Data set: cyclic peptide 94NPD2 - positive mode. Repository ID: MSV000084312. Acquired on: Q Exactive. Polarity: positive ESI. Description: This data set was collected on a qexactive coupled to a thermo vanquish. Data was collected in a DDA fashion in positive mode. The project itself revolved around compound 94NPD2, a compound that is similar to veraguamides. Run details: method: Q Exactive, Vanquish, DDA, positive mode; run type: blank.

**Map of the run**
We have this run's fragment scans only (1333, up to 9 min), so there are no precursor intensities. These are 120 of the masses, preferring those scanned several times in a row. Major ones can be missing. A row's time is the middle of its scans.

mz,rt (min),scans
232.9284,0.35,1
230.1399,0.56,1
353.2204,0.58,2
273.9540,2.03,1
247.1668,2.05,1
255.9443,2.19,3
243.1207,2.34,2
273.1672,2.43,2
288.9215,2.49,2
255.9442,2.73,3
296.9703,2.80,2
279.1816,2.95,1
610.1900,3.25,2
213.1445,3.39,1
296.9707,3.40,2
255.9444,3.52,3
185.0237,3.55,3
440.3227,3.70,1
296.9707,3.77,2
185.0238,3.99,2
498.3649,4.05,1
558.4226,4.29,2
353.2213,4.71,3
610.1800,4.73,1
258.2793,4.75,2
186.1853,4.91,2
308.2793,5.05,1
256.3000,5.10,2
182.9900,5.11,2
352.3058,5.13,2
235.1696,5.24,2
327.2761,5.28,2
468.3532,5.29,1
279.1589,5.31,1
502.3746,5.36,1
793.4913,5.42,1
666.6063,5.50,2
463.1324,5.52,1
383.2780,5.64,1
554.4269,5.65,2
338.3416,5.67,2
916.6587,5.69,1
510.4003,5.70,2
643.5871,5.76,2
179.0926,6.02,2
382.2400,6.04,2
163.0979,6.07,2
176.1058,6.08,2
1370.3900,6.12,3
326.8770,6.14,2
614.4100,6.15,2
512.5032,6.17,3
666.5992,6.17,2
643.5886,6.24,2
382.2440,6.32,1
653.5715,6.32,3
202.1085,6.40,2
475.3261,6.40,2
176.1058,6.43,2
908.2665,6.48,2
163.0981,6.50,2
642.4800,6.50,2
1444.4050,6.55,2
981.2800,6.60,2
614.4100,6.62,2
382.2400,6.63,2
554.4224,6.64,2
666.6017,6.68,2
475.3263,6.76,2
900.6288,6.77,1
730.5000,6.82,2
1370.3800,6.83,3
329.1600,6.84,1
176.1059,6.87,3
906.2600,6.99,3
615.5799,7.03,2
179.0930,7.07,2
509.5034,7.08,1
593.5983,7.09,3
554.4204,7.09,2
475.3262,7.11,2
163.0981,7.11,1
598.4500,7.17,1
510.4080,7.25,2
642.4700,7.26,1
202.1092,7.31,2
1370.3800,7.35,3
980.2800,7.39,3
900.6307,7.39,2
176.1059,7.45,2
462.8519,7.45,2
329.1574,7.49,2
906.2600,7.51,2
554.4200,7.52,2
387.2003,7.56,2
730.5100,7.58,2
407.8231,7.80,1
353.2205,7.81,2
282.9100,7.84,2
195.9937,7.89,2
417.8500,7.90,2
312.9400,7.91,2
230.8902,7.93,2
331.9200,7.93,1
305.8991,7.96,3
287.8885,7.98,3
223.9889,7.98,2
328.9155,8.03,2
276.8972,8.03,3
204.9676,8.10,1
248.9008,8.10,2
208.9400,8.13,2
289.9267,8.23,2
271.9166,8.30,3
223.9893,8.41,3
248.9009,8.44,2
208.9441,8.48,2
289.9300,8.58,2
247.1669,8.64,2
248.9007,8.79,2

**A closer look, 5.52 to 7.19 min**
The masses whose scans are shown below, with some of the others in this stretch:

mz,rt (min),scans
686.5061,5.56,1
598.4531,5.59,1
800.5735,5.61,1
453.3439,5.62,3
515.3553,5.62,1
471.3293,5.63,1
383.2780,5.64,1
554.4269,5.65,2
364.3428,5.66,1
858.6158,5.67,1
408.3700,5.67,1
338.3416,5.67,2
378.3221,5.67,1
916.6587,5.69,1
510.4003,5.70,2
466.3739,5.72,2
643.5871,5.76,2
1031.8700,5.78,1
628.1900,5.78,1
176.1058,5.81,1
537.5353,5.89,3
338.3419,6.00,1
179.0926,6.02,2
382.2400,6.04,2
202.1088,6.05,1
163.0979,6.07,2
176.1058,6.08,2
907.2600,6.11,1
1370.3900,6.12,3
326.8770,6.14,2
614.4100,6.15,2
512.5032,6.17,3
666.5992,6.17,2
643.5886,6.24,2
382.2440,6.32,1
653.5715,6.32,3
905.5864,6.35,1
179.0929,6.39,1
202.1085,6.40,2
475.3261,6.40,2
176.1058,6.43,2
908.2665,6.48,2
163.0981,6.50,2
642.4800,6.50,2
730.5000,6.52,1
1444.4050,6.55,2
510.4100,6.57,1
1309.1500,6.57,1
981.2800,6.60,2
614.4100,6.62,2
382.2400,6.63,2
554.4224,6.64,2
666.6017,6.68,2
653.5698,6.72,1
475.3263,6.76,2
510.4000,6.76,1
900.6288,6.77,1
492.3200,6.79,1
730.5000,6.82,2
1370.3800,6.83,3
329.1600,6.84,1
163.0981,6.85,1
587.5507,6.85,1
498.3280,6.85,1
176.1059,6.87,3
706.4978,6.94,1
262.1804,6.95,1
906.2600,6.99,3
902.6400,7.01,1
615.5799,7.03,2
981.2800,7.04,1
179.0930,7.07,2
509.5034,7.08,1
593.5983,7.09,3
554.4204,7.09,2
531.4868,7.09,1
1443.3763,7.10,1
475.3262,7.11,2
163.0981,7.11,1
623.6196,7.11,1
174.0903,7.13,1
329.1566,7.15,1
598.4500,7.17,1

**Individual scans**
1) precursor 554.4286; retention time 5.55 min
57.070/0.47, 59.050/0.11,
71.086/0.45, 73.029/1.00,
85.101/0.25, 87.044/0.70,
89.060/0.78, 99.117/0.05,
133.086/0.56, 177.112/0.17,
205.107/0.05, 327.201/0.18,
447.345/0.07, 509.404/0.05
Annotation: Likely formula C28H56O9 ([M+NH4]+, ion C28H60NO9+). A better scan would help confirm this. (p = 0.89).
Candidates for C28H56O9 [M+NH4]+, with the chance of each: CCCCCCCCCCCCCC(=O)OCCOCCOCCOCCOCCOCCOCCO, p=6% | CCCCCCCCCCCCOCCOCCOCCOCCOCCOCCOCCC(=O)OC, p=5% | not listed, p=89%

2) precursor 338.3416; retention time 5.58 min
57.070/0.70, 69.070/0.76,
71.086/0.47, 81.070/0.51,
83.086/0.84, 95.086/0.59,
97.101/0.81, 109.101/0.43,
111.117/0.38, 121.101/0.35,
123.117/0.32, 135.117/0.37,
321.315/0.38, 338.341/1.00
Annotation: Fragment formulas: 97.101 C7H13+, 95.086 C7H11+, 83.086 C6H11+, 81.070 C6H9+, 69.070 C5H9+, 57.070 C4H9+. FA 22:1 amide, C22H43NO, [M+H]+ (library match). Compound class: fatty acid amide.

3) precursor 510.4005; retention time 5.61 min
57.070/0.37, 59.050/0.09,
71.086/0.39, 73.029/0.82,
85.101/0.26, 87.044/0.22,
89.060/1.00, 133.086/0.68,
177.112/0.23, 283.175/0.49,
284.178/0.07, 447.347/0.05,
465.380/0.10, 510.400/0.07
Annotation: Likely formula C26H52O8 ([M+NH4]+, ion C26H56NO8+). (p = 0.89)

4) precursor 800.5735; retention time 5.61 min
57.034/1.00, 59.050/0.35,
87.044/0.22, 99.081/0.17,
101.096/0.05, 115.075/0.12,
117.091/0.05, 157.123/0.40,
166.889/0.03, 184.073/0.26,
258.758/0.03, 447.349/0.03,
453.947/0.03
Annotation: Small ions: 87.044 C4H7O2+, 59.050 C3H7O+, 57.034 C3H5O+.

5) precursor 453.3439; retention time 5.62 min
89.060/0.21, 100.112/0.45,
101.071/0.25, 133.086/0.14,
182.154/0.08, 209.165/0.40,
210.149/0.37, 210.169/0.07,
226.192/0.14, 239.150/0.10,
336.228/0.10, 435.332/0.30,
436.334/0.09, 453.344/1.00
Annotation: Peaks explained: 209.165 C12H21N2O+, 100.112 C6H14N+. Tentative composition C24H45N4O4+. (p = 0.78)

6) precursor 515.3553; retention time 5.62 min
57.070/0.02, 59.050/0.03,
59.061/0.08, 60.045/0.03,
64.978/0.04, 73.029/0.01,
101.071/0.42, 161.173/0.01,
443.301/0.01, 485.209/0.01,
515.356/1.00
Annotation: Comes out with scan 3, and together they fit one molecule, C26H52O8, as [M+NH4]+ there and [M+Na]+ here. That would make the ion C26H52NaO8+.

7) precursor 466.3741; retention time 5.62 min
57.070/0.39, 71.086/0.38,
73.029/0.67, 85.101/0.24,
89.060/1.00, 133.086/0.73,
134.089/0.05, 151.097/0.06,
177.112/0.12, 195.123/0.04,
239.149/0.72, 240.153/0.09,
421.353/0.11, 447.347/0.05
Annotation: Tentative composition C24H52NO7+. The call may need more than this one scan. (p = 0.61)

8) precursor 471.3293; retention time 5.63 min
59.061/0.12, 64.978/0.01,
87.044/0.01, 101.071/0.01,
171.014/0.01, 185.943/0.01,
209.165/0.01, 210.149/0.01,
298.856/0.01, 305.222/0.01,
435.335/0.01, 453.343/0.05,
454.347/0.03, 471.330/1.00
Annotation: Small ions: 101.071 C4H9N2O+, 87.044 C4H7O2+, 59.061 C2H7N2+.

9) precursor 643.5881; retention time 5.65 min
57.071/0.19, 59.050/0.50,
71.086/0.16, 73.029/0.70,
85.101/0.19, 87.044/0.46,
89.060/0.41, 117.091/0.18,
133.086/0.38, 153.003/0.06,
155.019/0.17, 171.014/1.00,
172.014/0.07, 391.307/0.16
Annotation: Small ions: 89.060 C4H9O2+, 87.044 C4H7O2+, 85.101 C6H13+, 73.029 C3H5O2+, 59.050 C3H7O+.

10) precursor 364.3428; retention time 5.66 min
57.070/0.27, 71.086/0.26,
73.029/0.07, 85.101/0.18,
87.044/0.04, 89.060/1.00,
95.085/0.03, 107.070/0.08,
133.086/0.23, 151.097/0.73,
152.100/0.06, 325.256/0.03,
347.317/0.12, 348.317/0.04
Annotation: Fragments: 347.317 C20H43O4+, 151.097 C6H15O4+, 107.070 C4H11O3+, 85.101 C6H13+, 71.086 C5H11+, 57.070 C4H9+. [M+NH4]+ of C20H42O4; probably 2-[2-(2-tetradecoxyethoxy)ethoxy]ethanol, CCCCCCCCCCCCCCOCCOCCOCCO or a near isomer. (p = 0.70) Class: Organooxygen compounds.

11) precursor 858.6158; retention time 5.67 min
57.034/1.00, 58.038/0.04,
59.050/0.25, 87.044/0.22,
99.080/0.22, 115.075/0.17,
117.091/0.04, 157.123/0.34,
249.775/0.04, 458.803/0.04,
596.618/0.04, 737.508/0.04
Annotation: Tentative composition C43H88NO15+. (p = 0.51)

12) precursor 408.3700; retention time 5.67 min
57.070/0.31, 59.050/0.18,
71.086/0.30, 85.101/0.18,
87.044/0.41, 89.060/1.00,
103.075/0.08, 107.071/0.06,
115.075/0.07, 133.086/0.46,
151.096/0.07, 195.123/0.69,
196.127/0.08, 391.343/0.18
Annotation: Fragment formulas: 195.123 C8H19O5+, 87.044 C4H7O2+, 57.070 C4H9+. [M+NH4]+ of C22H46O5; a weak lead is 2-[2-[2-(2-tetradecoxyethoxy)ethoxy]ethoxy]ethanol, CCCCCCCCCCCCCCOCCOCCOCCOCCO or something close to it. (p = 0.60) Class: Organooxygen compounds.

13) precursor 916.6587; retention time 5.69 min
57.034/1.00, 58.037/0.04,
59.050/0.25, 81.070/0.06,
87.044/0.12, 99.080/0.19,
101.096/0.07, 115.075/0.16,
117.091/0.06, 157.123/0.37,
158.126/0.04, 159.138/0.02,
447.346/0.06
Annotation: Small ions: 87.044 C4H7O2+, 81.070 C6H9+, 59.050 C3H7O+, 57.034 C3H5O+.

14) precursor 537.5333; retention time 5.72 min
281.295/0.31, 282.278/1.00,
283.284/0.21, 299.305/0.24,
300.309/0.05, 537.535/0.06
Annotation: [M+H]+ of C34H68N2O2; a weak lead is N-[2-(hexadecanoylamino)ethyl]hexadecanamide, CCCCCCCCCCCCCCCC(=O)NCCNC(=O)CCCCCCCCCCCCCCC or something close to it. (p = 0.68) Class: Fatty Acyls.

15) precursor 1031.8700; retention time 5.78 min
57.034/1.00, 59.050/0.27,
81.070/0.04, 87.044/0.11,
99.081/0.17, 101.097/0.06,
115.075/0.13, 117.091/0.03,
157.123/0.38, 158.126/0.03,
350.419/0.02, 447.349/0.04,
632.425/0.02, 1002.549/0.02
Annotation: Small ions: 87.044 C4H7O2+, 59.050 C3H7O+, 57.034 C3H5O+.

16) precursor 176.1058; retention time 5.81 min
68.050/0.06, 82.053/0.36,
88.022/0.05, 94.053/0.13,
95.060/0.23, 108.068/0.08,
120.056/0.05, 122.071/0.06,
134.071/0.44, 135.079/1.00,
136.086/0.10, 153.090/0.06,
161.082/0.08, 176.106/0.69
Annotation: Tentative composition C9H15NNaO+. Another ion of the same compound would help confirm this. (p = 0.73)

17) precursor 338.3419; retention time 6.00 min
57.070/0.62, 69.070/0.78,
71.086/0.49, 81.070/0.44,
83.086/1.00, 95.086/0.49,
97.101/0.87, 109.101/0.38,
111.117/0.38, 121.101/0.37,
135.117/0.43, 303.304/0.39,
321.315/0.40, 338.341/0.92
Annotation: Likely formula C22H43NO ([M+H]+, ion C22H44NO+). (p = 0.94) Class: Fatty Acyls.

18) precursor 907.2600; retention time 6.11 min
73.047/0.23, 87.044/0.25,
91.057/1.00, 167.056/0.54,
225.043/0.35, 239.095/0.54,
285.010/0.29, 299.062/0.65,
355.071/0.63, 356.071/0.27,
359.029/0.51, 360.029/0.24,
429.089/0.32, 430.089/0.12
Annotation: Likely siloxane background ion. (p = 0.95)

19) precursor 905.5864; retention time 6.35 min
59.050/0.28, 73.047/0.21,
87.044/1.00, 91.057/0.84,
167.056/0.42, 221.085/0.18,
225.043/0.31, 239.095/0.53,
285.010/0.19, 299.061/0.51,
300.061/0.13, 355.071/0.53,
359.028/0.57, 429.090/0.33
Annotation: Small ions: 87.044 C4H7O2+, 59.050 C3H7O+.

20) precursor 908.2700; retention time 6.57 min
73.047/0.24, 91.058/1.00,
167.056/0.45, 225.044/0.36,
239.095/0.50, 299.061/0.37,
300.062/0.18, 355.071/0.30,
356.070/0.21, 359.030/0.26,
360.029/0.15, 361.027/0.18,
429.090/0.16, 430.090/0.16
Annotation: Likely siloxane background ion. (p = 0.95)

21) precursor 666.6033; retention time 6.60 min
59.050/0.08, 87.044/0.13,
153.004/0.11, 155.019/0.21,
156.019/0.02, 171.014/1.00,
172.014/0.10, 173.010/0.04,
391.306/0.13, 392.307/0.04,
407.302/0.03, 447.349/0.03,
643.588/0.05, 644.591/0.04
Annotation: Small ions: 87.044 C4H7O2+, 59.050 C3H7O+.

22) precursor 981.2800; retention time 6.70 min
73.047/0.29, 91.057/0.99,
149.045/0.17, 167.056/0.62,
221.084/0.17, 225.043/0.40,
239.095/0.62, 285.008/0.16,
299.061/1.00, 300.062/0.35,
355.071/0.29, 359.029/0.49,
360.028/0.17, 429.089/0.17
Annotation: Likely siloxane background ion. (p = 0.95)

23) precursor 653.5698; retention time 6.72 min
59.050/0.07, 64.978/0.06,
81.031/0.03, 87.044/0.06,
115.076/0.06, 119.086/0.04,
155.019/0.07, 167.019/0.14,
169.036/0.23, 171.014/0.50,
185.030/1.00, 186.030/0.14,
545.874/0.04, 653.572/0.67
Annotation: Small ions: 87.044 C4H7O2+, 59.050 C3H7O+.

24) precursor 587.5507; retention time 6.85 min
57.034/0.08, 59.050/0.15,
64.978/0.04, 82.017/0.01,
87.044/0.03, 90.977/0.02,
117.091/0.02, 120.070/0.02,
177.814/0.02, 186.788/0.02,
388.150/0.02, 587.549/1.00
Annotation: [M+Na]+ of C36H72N2O2; a weak lead is N-[2-(hexadecanoylamino)ethyl]octadecanamide, CCCCCCCCCCCCCCCCCC(=O)NCCNC(=O)CCCCCCCCCCCCCCC or something close to it. Another ion of the same compound would help confirm this. (p = 0.69)

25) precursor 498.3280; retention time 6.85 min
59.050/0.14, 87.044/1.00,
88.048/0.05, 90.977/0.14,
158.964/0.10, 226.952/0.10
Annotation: Likely formula C23H44O10 ([M+NH4]+, ion C23H48NO10+). (p = 0.74).
Candidates for C23H44O10 [M+NH4]+, with the chance of each: CC(=O)OCCOCC(C)OCC(C)OCC(C)OCC(C)OCC(C)OCCOC(C)=O (in silico), p=6% | CC(COC(C)COC(C)COC(C)COC(C)COC(C)COC(C)COC=O)OC=O (in silico), p=5% | not listed, p=89%

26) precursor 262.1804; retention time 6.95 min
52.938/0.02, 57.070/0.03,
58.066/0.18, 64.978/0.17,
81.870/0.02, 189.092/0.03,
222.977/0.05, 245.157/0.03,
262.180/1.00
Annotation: Tentative composition C16H24NO2+.

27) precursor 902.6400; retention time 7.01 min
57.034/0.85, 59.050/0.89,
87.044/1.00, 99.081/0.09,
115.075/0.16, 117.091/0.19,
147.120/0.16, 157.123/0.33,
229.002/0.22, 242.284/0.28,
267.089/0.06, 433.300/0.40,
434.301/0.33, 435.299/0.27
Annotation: Small ions: 87.044 C4H7O2+, 59.050 C3H7O+, 57.034 C3H5O+.

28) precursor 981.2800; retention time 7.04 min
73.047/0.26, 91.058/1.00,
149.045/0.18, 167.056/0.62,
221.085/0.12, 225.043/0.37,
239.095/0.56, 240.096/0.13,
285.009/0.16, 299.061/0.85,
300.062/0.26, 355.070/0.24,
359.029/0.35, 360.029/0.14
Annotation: Likely siloxane background ion. (p = 0.95)

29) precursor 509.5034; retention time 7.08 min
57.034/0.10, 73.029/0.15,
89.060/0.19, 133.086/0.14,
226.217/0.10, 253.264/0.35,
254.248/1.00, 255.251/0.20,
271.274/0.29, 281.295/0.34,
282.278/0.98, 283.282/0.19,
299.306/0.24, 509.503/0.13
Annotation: [M+H]+ of C32H64N2O2; probably N-[2-(tetradecanoylamino)ethyl]hexadecanamide, CCCCCCCCCCCCCCCC(=O)NCCNC(=O)CCCCCCCCCCCCC or a near isomer. (p = 0.78)

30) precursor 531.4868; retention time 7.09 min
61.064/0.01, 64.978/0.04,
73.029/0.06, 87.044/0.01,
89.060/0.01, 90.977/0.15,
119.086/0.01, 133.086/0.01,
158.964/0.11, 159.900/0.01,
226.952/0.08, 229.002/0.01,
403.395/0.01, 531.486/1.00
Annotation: Appears at about the same time as scan 29, and together they fit one molecule, C32H64N2O2, as [M+H]+ there and [M+Na]+ here. So this ion is probably C32H64N2NaO2+.

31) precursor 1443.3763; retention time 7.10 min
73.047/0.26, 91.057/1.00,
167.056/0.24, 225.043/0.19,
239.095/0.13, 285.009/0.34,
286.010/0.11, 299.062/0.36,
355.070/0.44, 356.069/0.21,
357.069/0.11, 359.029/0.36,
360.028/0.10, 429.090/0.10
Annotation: Likely siloxane background ion. (p = 0.95)

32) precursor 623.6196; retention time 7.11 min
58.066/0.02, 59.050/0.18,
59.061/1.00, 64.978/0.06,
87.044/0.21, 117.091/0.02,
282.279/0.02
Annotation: Ranked ion formulas (unconfirmed): C43H79N2+, score 0.09. Small ions: 87.044 C4H7O2+, 59.061 C2H7N2+, 59.050 C3H7O+.

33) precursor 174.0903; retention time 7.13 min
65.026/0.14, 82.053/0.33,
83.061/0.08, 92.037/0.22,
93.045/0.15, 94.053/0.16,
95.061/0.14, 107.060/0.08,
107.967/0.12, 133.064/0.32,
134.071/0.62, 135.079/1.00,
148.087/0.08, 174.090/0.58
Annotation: No confident match or formula.

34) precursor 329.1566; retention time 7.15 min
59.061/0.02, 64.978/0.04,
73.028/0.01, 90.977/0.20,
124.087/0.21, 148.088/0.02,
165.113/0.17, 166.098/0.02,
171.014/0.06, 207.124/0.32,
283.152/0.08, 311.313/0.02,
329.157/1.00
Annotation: Precursor loses CH2O2 to 283.152. Small ions: 59.061 C2H7N2+.

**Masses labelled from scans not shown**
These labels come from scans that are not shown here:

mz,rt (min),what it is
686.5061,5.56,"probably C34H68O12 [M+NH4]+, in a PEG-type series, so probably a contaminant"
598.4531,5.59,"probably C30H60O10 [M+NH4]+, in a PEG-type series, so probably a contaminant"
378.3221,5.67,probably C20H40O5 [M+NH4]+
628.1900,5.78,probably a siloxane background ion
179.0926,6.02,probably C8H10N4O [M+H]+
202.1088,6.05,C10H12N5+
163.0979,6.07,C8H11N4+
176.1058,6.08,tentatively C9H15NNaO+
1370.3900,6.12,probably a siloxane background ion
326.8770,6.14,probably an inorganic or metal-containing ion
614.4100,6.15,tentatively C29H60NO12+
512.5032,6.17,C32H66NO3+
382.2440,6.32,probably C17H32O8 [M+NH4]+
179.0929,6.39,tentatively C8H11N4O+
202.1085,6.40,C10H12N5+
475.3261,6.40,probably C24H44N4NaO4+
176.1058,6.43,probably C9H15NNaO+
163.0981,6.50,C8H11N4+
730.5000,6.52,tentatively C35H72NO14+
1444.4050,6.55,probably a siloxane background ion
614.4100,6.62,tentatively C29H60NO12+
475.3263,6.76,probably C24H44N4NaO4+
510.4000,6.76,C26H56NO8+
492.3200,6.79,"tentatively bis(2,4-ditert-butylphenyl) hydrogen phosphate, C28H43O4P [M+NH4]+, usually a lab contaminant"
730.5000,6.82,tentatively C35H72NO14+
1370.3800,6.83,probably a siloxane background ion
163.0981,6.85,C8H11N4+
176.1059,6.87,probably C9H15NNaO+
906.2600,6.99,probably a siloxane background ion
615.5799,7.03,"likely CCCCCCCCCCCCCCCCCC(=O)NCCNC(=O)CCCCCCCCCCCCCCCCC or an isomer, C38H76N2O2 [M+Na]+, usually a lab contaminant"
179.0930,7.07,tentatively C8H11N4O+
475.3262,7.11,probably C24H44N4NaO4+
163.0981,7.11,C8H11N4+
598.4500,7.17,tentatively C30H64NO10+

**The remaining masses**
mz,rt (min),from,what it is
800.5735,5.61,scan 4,not assigned
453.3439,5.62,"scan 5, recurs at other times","tentatively C24H45N4O4+ (perhaps background, or a peak's tail)"
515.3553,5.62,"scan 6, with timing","probably [M+Na]+ of the molecule that gives 510.4003 (C26H52O8), in a PEG-type series, so probably a contaminant"
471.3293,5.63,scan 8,not assigned
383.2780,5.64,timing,probably [M+Na]+ of the molecule that gives 378.3221 (C20H40O5)
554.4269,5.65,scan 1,"probably C28H56O9 [M+NH4]+, in a PEG-type series, so probably a contaminant"
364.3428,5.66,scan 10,"likely 2-[2-(2-tetradecoxyethoxy)ethoxy]ethanol or an isomer, C20H42O4 [M+NH4]+, usually a lab contaminant"
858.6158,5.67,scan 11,tentatively C43H88NO15+
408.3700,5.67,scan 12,"tentatively 2-[2-[2-(2-tetradecoxyethoxy)ethoxy]ethoxy]ethanol or an isomer, C22H46O5 [M+NH4]+, usually a lab contaminant"
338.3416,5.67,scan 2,"putatively FA 22:1 amide, C22H43NO [M+H]+, usually a lab contaminant"
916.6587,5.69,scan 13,not assigned
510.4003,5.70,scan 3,"probably C26H52O8 [M+NH4]+, in a PEG-type series, so probably a contaminant"
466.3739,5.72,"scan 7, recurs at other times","tentatively C24H52NO7+ (perhaps background, or a peak's tail)"
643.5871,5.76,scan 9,not assigned
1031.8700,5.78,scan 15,not assigned
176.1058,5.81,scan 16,tentatively C9H15NNaO+
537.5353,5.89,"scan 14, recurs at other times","tentatively N-[2-(hexadecanoylamino)ethyl]hexadecanamide or an isomer, C34H68N2O2 [M+H]+, usually a lab contaminant (perhaps background, or a peak's tail)"
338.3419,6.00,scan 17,probably C22H43NO [M+H]+
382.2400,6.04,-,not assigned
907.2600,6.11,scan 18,probably a siloxane background ion
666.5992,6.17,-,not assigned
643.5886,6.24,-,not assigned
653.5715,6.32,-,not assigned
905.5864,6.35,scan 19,not assigned
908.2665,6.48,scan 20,probably a siloxane background ion
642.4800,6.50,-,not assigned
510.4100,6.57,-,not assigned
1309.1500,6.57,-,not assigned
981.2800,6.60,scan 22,probably a siloxane background ion
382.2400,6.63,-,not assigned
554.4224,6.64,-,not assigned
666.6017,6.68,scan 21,not assigned
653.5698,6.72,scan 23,not assigned
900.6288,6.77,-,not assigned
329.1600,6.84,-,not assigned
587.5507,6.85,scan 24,"tentatively N-[2-(hexadecanoylamino)ethyl]octadecanamide or an isomer, C36H72N2O2 [M+Na]+, usually a lab contaminant"
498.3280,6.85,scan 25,probably C23H44O10 [M+NH4]+
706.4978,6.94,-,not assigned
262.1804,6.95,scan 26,tentatively C16H24NO2+
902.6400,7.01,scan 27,not assigned
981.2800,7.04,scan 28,probably a siloxane background ion
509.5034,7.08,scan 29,"likely N-[2-(tetradecanoylamino)ethyl]hexadecanamide or an isomer, C32H64N2O2 [M+H]+, usually a lab contaminant"
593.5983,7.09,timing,"probably [M+H]+ of the molecule that gives 615.5799 (C38H76N2O2), usually a lab contaminant"
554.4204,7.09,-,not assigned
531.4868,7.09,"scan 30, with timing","probably [M+Na]+ of the molecule that gives 509.5034 (C32H64N2O2), usually a lab contaminant"
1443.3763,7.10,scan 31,probably a siloxane background ion
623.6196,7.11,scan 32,not assigned
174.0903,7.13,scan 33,not assigned
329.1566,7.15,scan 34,not assigned

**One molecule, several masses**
- At 5.67 min, 2 masses probably come from one molecule, C20H40O5: 378.3221 [M+NH4]+ and 383.2780 [M+Na]+.
- At 5.70 min, 2 masses probably come from one molecule, C26H52O8, in a PEG-type series, so probably a contaminant: 510.4003 [M+NH4]+ and 515.3553 [M+Na]+.
- At 7.03 min, 2 masses probably come from one molecule, likely CCCCCCCCCCCCCCCCCC(=O)NCCNC(=O)CCCCCCCCCCCCCCCCC or an isomer (C38H76N2O2), usually a lab contaminant: 615.5799 [M+Na]+ and 593.5983 [M+H]+.
- At 7.08 min, 2 masses probably come from one molecule, likely N-[2-(tetradecanoylamino)ethyl]hexadecanamide or an isomer (C32H64N2O2), usually a lab contaminant: 509.5034 [M+H]+ and 531.4868 [M+Na]+.